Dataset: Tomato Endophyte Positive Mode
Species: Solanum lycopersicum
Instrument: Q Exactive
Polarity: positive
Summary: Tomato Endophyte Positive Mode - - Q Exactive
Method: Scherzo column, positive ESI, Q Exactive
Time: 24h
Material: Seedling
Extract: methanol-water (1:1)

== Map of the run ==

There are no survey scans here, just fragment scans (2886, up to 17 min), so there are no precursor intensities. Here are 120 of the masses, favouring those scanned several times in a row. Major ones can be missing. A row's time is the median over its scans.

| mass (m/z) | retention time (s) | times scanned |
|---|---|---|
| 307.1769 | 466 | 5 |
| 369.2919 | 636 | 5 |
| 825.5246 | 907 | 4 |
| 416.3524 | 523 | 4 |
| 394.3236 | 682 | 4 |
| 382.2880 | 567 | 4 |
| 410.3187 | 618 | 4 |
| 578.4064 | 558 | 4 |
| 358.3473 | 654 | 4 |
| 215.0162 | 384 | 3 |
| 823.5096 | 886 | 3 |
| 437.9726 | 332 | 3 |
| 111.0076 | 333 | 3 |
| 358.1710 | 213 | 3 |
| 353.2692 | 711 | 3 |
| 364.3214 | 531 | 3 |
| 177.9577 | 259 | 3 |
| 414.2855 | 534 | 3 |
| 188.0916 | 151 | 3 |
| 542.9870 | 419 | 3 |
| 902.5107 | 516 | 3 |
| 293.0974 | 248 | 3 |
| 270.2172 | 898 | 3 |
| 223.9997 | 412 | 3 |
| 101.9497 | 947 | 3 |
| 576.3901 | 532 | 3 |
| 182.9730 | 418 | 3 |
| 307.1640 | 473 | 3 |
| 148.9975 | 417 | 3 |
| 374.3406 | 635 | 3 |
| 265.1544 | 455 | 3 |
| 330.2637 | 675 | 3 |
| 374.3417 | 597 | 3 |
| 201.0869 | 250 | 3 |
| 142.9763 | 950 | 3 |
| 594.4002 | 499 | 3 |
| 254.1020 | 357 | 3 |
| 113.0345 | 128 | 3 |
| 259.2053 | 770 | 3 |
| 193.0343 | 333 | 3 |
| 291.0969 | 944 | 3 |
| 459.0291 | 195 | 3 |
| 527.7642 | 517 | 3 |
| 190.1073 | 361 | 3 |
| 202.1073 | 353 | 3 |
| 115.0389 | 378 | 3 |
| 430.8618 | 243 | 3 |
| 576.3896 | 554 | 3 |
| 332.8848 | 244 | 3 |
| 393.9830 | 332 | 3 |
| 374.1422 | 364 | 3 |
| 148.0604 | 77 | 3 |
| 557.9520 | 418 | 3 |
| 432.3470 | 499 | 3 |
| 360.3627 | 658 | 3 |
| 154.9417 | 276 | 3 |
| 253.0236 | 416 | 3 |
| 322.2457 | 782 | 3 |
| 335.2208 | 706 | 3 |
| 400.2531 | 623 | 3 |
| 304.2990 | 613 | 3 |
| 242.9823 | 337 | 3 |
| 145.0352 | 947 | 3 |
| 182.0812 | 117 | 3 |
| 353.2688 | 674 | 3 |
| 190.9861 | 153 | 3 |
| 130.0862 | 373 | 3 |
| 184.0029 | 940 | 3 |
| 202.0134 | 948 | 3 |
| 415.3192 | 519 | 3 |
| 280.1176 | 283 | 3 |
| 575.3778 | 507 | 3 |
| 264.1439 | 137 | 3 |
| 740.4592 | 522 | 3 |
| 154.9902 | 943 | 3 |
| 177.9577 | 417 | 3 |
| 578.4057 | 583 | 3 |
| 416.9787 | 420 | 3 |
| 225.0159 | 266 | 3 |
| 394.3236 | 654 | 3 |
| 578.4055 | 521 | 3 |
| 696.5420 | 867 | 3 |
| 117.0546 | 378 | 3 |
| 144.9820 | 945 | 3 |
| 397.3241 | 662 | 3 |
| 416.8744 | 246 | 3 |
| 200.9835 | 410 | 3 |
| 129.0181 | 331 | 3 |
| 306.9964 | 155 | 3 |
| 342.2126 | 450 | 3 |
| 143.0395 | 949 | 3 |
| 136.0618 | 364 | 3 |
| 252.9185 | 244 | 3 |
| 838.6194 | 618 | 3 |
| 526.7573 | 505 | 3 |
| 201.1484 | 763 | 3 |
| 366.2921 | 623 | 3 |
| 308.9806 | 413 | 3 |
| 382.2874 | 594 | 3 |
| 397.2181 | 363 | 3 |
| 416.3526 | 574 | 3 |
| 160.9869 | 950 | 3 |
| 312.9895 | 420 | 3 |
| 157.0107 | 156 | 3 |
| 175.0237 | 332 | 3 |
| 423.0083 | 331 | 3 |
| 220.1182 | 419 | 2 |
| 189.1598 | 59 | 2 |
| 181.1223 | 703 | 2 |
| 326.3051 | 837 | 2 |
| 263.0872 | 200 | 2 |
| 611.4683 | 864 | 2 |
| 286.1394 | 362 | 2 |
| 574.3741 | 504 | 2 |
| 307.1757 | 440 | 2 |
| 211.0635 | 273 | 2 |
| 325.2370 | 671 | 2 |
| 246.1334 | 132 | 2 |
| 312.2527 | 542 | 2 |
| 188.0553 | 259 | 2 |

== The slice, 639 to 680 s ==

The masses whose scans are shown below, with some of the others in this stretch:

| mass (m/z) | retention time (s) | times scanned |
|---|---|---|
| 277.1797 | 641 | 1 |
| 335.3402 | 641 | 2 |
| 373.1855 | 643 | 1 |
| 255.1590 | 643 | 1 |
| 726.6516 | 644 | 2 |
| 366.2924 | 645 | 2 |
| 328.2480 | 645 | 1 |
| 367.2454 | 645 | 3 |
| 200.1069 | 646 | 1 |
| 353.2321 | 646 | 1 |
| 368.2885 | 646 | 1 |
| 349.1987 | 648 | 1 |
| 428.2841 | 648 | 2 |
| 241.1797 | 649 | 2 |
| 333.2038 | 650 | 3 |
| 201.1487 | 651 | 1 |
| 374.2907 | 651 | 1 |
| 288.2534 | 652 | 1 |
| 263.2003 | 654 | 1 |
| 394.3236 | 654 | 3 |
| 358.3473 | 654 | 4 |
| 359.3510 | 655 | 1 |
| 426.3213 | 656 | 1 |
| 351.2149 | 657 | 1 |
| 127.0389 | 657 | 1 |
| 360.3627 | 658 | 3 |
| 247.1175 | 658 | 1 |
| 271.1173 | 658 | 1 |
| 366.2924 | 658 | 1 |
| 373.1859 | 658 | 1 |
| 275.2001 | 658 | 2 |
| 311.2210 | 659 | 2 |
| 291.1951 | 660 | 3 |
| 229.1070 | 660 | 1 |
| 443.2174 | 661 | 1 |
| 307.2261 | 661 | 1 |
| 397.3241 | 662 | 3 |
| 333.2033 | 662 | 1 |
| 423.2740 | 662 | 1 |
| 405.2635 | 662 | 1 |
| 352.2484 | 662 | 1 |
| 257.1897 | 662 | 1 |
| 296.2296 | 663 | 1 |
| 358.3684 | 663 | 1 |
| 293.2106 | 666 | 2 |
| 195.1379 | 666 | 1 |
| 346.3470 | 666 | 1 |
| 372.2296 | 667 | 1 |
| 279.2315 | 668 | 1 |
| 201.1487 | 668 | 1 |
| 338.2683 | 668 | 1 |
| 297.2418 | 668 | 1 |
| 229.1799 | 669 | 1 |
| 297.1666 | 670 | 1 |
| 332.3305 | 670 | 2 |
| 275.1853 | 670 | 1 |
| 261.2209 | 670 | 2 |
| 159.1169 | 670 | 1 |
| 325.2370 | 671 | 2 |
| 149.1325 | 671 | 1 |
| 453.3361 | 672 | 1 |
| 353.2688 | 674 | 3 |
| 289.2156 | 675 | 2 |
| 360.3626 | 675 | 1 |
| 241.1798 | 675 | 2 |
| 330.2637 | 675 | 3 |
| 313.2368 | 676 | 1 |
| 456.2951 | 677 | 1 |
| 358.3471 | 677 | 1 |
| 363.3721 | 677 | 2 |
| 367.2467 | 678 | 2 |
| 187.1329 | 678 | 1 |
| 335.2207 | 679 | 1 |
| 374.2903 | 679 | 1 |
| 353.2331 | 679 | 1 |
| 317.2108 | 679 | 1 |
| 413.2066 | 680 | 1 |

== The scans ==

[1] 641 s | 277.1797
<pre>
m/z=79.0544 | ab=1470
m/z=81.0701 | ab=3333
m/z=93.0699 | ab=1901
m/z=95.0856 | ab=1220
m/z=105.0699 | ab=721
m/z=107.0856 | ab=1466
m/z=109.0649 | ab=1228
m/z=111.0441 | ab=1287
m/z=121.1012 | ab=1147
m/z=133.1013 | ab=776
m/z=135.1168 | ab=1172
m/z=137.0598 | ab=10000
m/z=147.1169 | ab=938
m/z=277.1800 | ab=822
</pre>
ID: Assigned product ions: 137.0598 C8H9O2+, 93.0699 C7H9+, 81.0701 C6H9+. The ion is C17H25O3+. Confidence 1.00.

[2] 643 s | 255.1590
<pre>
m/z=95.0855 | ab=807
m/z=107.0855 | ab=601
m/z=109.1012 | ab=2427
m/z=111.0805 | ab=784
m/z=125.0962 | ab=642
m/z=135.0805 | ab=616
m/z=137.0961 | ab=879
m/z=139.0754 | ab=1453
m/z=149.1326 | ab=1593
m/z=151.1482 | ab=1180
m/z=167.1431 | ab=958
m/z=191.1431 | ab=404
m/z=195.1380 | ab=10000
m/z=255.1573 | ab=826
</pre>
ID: The ion is C14H23O4+. Confidence 0.99.

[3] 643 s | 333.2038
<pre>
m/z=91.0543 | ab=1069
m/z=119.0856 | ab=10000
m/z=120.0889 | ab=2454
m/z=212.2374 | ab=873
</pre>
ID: Ion C18H30NaO4+, likely [M+Na]+ of C18H30O4; structure open. Confidence 0.90.

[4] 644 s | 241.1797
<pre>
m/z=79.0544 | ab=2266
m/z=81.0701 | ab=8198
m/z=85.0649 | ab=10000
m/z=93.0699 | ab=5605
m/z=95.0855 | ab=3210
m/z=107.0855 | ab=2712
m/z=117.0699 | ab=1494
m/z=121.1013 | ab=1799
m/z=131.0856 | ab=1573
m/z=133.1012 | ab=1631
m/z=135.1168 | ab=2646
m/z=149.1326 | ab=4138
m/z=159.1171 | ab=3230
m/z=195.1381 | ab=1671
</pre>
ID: Peaks explained: 85.0649 C5H9O+, 81.0701 C6H9+. The ion is C14H25O3+. Confidence 0.98.

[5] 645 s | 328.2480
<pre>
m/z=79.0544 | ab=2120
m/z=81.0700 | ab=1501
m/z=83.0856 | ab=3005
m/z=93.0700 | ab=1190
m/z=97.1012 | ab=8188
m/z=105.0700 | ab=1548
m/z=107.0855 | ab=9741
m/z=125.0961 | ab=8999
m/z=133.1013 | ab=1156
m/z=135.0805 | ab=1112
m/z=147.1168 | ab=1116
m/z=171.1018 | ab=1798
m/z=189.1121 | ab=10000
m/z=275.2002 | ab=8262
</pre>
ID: The ion is C18H34NO4+. Confidence 1.00.

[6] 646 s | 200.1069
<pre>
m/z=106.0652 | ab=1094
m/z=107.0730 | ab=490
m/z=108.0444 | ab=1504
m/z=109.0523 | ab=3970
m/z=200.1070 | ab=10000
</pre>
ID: Ion C13H14NO+, likely [M+H]+ of C13H13NO; structure open. Confidence 1.00. Likely class: Benzene and substituted derivatives.

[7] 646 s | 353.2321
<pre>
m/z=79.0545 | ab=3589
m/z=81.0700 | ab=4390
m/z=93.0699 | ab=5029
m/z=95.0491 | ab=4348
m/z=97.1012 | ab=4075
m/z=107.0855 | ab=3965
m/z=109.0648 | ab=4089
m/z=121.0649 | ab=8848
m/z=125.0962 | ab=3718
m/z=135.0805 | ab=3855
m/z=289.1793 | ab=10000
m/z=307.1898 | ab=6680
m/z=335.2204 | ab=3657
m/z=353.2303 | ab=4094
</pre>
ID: The ion is C20H33O5+. Confidence 1.00.

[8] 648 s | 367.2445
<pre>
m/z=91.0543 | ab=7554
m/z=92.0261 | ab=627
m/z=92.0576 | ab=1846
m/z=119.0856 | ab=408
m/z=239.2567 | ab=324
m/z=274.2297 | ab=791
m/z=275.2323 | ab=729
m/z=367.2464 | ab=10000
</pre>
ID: Tentatively the lipid FA 18:1;O3 methyl ester (C19H36O5, [M+Na]+). Another ion of the same compound would help confirm this. Confidence 0.58.

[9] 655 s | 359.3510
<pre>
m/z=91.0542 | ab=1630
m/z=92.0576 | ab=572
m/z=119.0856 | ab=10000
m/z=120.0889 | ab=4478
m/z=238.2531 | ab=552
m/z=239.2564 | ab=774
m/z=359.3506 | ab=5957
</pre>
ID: Fragments with one fitting formula: 119.0856 C9H11+, 91.0542 C7H7+. Often a marker: 91.0542 (benzyl or tropylium); isomers are possible. No formula scored well. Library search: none.

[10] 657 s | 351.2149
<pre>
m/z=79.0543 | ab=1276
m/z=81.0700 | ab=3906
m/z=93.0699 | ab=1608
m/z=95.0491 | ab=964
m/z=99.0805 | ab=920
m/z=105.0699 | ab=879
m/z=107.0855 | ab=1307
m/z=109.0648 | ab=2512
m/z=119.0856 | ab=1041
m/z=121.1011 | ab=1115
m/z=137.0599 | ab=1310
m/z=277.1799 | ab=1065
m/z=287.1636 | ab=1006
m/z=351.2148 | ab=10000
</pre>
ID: Assigned ions: 137.0599 C8H9O2+, 109.0648 C7H9O+, 93.0699 C7H9+, 81.0700 C6H9+. The ion is C20H31O5+. Confidence 1.00.

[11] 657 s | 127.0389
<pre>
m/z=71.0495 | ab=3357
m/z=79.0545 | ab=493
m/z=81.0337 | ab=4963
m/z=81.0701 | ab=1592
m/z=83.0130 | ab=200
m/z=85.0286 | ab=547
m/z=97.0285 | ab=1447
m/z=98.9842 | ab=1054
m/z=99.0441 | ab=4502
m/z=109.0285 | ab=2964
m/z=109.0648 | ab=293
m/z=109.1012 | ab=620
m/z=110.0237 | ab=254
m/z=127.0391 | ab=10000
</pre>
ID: Fragments: 99.0441 C5H7O2+, 81.0337 C5H5O+. The ion is C6H7O3+. Confidence 1.00.

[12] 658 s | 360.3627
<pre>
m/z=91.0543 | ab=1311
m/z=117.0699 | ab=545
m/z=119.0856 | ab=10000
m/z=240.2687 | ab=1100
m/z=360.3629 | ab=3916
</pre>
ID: The ion is C25H46N+. Confidence 1.00. Likely class: Benzene and substituted derivatives.

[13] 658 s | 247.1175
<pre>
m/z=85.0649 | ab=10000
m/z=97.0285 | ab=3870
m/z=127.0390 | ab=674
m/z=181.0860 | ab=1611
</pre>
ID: The ion is C11H19O6+. Confidence 0.99.

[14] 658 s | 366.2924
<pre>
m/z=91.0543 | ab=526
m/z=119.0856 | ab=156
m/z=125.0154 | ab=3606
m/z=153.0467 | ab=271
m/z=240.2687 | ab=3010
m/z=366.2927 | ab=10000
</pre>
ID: Assigned product ions: 240.2687 C16H34N+, 153.0467 C9H10Cl+, 125.0154 C7H6Cl+, 119.0856 C9H11+, 91.0543 C7H7+. The ion is C23H41ClN+. Confidence 1.00. Likely class: Benzene and substituted derivatives.
Possible structures for C23H41ClN [M]+ (probability):
  CCCCCCCCCCCCCC[N+](C)(CCl)Cc1ccccc1 (in silico), p=0.14
  CCCCCCCCCCCCCC[N+](C)(C)C(Cl)c1ccccc1 (in silico), p=0.04
  not listed, p=0.82

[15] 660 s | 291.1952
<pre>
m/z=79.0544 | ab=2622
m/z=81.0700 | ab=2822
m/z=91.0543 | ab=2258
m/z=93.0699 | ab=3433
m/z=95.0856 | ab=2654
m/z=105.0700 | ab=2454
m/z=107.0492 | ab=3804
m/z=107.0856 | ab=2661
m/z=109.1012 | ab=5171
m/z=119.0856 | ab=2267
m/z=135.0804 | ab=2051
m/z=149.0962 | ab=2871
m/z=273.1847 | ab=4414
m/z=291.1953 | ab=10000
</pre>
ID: Assigned product ions: 273.1847 C18H25O2+, 109.1012 C8H13+, 107.0492 C7H7O+, 93.0699 C7H9+. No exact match. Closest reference: 8-[3-oxo-2-[(E)-pent-2-enyl]cyclopenten-1-yl]octanoic acid, CCC=CCC1=C(CCCCCCCC(=O)O)CCC1=O ([M+H]+ 293.2111), shifted by -2.0157 (-H2). Likely C18H26O3, observed as [M+H]+. Probably two fewer hydrogens (one more ring or double bond); the site is not known. The scaffold is a hypothesis.

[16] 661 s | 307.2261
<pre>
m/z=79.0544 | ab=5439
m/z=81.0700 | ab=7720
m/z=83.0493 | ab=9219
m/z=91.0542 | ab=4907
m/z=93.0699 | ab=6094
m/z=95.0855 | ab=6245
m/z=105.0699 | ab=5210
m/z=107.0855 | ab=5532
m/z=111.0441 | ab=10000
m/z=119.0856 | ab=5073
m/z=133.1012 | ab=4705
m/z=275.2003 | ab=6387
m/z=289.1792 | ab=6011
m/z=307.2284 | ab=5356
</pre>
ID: Fragments: 275.2003 C18H27O2+, 111.0441 C6H7O2+, 83.0493 C5H7O+, 81.0700 C6H9+. The ion is C19H31O3+. Confidence 1.00.

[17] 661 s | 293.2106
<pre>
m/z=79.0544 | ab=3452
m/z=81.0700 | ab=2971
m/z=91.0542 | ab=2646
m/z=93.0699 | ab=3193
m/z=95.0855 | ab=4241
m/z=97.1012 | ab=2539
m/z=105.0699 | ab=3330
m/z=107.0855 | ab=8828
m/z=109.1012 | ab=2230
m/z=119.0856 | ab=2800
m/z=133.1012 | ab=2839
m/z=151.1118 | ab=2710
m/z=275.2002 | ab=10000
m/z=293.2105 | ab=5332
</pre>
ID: The ion is C18H29O3+. Confidence 1.00. Likely class: Fatty Acyls.

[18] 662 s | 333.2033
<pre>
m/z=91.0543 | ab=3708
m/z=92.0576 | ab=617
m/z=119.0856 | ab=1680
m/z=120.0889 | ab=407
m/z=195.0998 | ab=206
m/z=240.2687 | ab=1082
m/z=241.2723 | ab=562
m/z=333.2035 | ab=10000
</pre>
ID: Ion C18H30NaO4+, likely [M+Na]+ of C18H30O4; structure open. Confidence 0.96.

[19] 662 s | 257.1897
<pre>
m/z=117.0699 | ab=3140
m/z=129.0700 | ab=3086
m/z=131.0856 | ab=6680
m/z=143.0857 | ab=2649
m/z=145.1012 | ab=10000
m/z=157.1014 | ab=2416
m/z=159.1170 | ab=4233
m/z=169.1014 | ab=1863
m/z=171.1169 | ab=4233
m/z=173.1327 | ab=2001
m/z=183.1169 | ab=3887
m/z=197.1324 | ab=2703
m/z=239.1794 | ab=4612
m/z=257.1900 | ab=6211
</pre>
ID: Peaks explained: 239.1794 C18H23+, 183.1169 C14H15+, 171.1169 C13H15+, 159.1170 C12H15+, 145.1012 C11H13+, 131.0856 C10H11+. The ion is C18H25O+. Confidence 1.00.

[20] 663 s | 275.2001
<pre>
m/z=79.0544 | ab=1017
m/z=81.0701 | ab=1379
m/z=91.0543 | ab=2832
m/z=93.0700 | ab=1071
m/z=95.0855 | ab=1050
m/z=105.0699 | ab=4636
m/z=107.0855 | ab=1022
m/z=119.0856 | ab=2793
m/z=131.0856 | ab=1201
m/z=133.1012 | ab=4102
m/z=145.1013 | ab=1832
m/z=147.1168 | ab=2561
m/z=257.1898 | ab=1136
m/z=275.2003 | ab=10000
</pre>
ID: The ion is C18H27O2+. Confidence 1.00. Likely class: Fatty Acyls.

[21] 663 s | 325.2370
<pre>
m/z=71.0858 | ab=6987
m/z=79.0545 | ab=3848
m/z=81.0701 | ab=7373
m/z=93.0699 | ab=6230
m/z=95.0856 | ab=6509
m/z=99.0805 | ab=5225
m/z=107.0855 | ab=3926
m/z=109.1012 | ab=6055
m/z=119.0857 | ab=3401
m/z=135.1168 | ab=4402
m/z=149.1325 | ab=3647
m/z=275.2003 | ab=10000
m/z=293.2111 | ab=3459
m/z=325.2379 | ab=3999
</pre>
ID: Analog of FA 18:3;O; mass difference +30.0106, +CH2O. That gives C19H32O4 ([M+H]+). The scaffold is a hypothesis.

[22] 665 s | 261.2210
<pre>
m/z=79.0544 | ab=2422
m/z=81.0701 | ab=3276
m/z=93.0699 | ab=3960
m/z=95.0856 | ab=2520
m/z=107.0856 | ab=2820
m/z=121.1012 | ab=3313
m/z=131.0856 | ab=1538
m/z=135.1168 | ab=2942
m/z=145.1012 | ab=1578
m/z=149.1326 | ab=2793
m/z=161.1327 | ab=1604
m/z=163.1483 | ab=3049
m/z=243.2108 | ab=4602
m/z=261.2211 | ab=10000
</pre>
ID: Fragments: 243.2108 C18H27+, 121.1012 C9H13+, 93.0699 C7H9+. The ion is C18H29O+. Confidence 1.00. Likely class: Fatty Acyls.

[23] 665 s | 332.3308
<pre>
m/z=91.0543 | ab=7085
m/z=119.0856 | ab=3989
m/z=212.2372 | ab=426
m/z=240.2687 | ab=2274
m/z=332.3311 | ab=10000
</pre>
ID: Assigned ions: 240.2687 C16H34N+, 212.2372 C14H30N+, 119.0856 C9H11+, 91.0543 C7H7+. Best ion formula, uncertain: C23H42N+. Confidence 0.79.

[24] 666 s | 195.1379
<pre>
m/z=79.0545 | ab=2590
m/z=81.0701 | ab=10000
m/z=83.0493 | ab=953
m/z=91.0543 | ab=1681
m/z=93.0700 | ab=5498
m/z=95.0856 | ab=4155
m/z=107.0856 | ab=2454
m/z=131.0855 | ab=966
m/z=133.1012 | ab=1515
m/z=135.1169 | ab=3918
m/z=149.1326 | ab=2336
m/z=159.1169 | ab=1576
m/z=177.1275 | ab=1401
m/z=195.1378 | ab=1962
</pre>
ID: Fragments: 135.1169 C10H15+, 95.0856 C7H11+, 93.0700 C7H9+, 81.0701 C6H9+. The ion is C12H19O2+. Possibly formed in the source. Confidence 1.00.

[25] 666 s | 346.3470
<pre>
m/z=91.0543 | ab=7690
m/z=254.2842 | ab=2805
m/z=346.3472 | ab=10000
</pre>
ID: Assigned ions: 254.2842 C17H36N+, 91.0543 C7H7+. The ion is C24H44N+. Confidence 1.00. Likely class: Benzene and substituted derivatives.
Possible structures (probability):
  benzyl-dimethyl-pentadecylazanium, CCCCCCCCCCCCCCC[N+](C)(C)Cc1ccccc1 as [M]+, p=0.39
  N-benzylheptadecan-1-amine, CCCCCCCCCCCCCCCCCNCc1ccccc1 as [M+H]+, p=0.10
  N-benzyl-N-methylhexadecan-1-amine, CCCCCCCCCCCCCCCCN(C)Cc1ccccc1 as [M+H]+, p=0.03
  not listed, p=0.48

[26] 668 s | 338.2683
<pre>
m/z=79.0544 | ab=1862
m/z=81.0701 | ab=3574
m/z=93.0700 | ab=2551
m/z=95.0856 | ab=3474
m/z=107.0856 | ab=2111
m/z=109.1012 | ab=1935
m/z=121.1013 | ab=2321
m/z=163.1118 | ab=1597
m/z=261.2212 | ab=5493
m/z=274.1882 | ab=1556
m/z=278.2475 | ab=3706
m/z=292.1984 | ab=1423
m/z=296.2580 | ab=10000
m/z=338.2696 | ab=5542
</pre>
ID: The ion is C20H36NO3+. Confidence 0.99.

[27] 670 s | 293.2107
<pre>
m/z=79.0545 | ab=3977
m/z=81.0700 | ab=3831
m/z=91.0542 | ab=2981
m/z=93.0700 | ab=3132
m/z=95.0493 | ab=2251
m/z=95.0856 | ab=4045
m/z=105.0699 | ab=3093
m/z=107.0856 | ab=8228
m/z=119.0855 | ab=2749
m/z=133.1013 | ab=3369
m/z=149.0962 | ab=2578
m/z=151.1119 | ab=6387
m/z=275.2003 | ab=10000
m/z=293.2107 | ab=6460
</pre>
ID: The ion is C18H29O3+. Confidence 1.00. Likely class: Fatty Acyls.

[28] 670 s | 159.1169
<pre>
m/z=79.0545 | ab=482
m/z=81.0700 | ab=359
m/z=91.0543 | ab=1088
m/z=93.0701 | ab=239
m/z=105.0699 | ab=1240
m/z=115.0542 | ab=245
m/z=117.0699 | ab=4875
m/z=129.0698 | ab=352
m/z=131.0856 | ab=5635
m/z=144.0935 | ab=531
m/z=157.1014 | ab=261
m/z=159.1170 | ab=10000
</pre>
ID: The ion is C12H15+. Confidence 1.00.

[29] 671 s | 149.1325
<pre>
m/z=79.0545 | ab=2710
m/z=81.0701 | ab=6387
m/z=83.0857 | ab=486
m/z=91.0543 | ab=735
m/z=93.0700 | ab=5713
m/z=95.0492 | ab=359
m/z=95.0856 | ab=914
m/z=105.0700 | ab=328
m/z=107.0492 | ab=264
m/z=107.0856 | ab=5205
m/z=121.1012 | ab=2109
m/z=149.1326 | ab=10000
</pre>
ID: The ion is C11H17+. Confidence 1.00.

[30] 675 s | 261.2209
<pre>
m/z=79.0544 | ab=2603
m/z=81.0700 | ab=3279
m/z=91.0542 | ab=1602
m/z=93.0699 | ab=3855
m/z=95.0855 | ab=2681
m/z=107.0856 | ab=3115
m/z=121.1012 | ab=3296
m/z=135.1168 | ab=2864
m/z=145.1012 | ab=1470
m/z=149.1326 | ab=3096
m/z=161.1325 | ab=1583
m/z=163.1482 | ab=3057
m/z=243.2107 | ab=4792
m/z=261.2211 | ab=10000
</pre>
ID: The ion is C18H29O+. Confidence 1.00. Likely class: Fatty Acyls.

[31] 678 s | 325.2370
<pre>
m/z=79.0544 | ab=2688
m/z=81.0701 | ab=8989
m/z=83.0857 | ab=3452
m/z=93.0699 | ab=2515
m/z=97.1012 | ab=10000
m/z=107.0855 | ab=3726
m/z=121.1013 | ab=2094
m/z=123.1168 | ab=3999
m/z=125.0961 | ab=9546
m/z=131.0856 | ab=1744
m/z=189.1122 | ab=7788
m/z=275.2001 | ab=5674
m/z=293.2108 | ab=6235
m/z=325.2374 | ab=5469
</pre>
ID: Ion C19H33O4+, likely [M+H]+ of C19H32O4; structure open. Confidence 0.80.

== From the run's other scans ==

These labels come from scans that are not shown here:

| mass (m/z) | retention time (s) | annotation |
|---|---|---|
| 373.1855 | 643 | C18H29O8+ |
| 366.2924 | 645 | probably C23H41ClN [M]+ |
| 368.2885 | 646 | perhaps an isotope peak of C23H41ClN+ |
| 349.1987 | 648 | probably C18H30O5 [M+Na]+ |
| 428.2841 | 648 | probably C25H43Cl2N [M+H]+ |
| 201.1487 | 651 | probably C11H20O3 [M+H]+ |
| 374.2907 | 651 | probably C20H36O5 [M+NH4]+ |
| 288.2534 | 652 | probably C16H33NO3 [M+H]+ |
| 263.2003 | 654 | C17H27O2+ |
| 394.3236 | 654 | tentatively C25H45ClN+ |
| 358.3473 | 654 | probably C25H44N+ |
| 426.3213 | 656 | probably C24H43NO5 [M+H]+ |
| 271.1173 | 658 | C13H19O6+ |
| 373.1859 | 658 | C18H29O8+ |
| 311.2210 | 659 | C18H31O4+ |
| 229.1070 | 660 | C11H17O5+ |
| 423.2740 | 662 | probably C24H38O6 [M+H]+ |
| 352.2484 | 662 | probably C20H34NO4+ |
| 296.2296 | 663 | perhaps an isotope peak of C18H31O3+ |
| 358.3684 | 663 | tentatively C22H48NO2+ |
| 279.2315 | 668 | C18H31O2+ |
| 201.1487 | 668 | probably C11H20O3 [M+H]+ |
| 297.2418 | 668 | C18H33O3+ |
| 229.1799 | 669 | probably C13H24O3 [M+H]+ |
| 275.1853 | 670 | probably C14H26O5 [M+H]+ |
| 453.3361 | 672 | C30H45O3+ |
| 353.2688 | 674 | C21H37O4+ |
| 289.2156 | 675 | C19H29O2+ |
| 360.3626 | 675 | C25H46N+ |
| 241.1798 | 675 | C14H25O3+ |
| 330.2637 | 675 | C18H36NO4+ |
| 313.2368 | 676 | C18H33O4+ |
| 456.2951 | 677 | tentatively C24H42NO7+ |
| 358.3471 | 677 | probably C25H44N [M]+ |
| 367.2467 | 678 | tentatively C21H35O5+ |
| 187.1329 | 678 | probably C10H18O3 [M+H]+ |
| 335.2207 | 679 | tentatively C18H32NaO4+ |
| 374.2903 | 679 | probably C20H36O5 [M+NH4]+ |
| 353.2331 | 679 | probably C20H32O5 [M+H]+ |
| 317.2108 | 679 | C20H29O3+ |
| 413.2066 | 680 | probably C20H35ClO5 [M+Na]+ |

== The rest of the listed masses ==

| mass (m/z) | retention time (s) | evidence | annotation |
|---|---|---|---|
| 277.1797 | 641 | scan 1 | C17H25O3+ |
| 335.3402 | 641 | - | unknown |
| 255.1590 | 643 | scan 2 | C14H23O4+ |
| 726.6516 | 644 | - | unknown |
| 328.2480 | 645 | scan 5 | C18H34NO4+ |
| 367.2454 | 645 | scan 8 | tentatively FA 18:1;O3 methyl ester, C19H36O5 [M+Na]+ |
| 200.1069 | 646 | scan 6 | probably C13H13NO [M+H]+ |
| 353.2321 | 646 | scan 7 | C20H33O5+ |
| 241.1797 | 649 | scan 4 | C14H25O3+ |
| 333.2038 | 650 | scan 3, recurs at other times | probably C18H30O4 [M+Na]+ (perhaps background, or a peak's tail) |
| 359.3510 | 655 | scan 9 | unknown |
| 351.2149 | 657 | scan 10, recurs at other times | C20H31O5+ (perhaps background, or a peak's tail) |
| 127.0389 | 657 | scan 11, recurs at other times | C6H7O3+ (perhaps background, or a peak's tail) |
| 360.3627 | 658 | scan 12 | C25H46N+ |
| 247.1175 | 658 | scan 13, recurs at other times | C11H19O6+ (perhaps background, or a peak's tail) |
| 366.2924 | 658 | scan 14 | C23H41ClN+ |
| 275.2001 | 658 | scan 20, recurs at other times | C18H27O2+ (perhaps background, or a peak's tail) |
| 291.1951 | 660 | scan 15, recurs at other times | probably C18H26O3 [M+H]+ (perhaps background, or a peak's tail) |
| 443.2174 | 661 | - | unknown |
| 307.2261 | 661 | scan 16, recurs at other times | C19H31O3+ (perhaps background, or a peak's tail) |
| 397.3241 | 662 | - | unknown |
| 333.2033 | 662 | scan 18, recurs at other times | probably C18H30O4 [M+Na]+ (perhaps background, or a peak's tail) |
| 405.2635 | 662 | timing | probably [M+H-H2O]+ of the molecule that gives 423.2740 (C24H38O6) |
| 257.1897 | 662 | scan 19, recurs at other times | C18H25O+ (perhaps background, or a peak's tail) |
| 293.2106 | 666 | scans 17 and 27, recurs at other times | C18H29O3+ (perhaps background, or a peak's tail) |
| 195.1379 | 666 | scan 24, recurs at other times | C12H19O2+ (perhaps background, or a peak's tail) |
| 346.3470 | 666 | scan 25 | C24H44N+ |
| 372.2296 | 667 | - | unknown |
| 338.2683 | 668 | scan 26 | C20H36NO3+ |
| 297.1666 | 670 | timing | probably [M+Na]+ of the molecule that gives 275.1853 (C14H26O5) |
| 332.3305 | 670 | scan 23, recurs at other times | tentatively C23H42N+ (perhaps background, or a peak's tail) |
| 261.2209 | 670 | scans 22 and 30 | C18H29O+ |
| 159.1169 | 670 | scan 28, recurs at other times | C12H15+ (perhaps background, or a peak's tail) |
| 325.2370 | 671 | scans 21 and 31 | probably C19H32O4 [M+H]+ |
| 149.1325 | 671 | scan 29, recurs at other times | C11H17+ (perhaps background, or a peak's tail) |
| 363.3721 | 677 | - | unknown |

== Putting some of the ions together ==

- At 662 s, 2 masses probably come from one molecule, C24H38O6: 423.2740 [M+H]+ and 405.2635 [M+H-H2O]+.
- At 670 s, 2 masses probably come from one molecule, C14H26O5: 275.1853 [M+H]+ and 297.1666 [M+Na]+.